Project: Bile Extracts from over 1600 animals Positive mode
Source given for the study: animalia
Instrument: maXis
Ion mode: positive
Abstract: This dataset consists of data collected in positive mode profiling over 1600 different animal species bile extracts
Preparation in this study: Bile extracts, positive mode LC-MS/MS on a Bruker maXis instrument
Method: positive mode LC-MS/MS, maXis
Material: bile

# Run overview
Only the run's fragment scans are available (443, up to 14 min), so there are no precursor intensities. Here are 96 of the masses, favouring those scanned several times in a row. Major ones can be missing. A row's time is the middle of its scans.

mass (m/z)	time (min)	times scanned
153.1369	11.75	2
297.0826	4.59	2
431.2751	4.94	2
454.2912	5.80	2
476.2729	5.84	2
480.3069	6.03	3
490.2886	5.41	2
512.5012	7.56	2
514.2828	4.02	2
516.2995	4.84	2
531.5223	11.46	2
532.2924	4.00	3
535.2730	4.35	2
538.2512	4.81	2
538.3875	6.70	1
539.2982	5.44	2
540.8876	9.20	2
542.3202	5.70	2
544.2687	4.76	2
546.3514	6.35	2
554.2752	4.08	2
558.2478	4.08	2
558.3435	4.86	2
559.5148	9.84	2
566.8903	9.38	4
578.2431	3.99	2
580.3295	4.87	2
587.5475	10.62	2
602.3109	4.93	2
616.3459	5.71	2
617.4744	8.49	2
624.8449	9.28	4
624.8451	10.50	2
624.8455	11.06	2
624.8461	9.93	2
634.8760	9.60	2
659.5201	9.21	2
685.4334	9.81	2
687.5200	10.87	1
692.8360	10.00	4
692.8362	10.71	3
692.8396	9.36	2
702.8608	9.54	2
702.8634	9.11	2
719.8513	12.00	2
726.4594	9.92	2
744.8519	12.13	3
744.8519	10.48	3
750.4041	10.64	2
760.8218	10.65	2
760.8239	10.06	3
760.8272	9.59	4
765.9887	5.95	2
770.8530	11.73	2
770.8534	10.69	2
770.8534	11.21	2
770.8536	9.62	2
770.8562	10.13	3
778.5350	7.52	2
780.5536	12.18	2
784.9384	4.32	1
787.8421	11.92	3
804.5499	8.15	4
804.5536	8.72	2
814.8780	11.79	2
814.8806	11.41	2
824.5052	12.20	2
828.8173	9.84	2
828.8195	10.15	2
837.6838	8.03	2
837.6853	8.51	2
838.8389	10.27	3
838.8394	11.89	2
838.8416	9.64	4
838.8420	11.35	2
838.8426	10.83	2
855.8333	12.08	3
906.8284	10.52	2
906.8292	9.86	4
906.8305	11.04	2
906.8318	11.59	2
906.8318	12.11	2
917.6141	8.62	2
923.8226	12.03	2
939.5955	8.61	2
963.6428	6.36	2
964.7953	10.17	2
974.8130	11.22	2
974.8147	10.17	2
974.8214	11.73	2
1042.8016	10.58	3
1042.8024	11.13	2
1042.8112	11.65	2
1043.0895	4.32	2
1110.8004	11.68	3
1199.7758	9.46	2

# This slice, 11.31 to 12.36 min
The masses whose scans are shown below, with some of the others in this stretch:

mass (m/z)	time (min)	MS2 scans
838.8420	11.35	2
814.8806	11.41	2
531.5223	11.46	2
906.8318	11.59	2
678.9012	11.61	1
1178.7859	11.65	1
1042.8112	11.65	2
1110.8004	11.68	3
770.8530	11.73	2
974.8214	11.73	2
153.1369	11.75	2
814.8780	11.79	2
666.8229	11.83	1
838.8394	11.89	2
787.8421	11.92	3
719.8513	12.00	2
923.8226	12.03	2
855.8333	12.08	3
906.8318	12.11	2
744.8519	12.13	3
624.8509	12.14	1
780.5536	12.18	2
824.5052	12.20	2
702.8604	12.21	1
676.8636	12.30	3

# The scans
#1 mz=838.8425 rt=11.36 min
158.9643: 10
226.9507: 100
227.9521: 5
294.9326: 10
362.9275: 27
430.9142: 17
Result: Reads as salt cluster ion.

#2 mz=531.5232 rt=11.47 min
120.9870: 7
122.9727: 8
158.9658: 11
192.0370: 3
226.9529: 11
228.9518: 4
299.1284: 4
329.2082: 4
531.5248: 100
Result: Tentative composition C33H68N2NaO+. This ion alone may not settle the call.

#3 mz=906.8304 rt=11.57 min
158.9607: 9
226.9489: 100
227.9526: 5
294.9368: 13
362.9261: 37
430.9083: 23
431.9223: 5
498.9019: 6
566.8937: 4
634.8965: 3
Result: Reads as salt cluster ion. A better scan would help confirm this.

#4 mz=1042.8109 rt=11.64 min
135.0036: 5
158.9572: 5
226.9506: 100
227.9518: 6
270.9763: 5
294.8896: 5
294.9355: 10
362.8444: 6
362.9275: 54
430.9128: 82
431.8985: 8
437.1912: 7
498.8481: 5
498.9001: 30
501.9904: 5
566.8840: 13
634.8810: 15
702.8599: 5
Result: Probably not a sample metabolite as such: salt cluster ion, C15H11O26F6Na14+.

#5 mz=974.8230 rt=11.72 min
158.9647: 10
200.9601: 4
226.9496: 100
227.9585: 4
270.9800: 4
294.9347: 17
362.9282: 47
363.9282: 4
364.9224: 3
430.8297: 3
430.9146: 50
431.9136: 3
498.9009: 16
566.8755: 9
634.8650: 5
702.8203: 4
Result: Probably not a sample metabolite as such: salt cluster ion, C14H14O28Na15+.

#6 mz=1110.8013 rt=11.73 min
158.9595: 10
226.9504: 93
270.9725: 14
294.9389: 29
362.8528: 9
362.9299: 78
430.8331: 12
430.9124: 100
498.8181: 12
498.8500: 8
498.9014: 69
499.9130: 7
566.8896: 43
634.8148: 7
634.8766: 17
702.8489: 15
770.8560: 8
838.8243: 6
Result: Probably not a sample metabolite as such: salt cluster ion, C16H12O28F6Na15+.

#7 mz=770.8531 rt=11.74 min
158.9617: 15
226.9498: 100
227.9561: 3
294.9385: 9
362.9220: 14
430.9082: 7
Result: Reads as salt cluster ion. A better scan would help confirm this.

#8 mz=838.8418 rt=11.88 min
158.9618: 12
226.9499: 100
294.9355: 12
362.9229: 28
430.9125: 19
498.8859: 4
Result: Reads as salt cluster ion.

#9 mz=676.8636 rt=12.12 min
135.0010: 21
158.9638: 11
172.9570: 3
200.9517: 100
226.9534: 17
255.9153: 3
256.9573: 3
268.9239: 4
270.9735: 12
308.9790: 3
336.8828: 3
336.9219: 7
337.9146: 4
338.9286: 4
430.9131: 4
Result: Reads as inorganic or metal-containing ion.

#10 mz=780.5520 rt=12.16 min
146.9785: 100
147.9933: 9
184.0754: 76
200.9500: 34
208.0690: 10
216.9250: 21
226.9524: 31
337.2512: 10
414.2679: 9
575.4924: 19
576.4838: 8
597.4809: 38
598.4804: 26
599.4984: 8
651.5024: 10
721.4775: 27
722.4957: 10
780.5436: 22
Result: Tentative composition C44H79NO8P+. Class: Glycerophospholipids.
Peak formulas, by exact mass: 780.5436 = precursor; 721.4775 = C41H70O8P+; 651.5024 = C42H67O5+; 184.0754 = C12H10NO+

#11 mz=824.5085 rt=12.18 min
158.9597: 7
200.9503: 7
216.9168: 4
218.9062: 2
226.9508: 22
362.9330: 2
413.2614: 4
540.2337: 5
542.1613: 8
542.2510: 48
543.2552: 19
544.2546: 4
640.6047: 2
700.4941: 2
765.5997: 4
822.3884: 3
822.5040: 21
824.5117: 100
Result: Tentative composition C46H76NNaO8P+. This ion alone may not settle the call.

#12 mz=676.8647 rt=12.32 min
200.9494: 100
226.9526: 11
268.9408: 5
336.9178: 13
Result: Reads as inorganic or metal-containing ion.

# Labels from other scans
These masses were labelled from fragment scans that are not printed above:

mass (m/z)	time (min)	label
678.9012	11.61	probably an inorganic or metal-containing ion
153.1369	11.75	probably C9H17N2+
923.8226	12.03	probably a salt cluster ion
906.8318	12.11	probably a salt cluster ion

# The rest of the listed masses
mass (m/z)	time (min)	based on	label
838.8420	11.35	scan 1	probably a salt cluster ion
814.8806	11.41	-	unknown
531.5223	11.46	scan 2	tentatively C33H68N2NaO+
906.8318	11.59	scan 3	probably a salt cluster ion
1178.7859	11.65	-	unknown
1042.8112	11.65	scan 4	probably a salt cluster ion
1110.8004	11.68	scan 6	probably a salt cluster ion
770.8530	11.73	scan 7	probably a salt cluster ion
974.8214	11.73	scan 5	probably a salt cluster ion
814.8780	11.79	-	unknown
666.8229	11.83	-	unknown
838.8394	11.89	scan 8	probably a salt cluster ion
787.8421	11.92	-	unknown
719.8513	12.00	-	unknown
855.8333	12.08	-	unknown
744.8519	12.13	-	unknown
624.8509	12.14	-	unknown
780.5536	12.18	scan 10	tentatively C44H79NO8P+
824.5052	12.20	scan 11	tentatively C46H76NNaO8P+
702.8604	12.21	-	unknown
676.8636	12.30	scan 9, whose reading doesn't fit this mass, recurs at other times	unknown (perhaps background, or a peak's tail)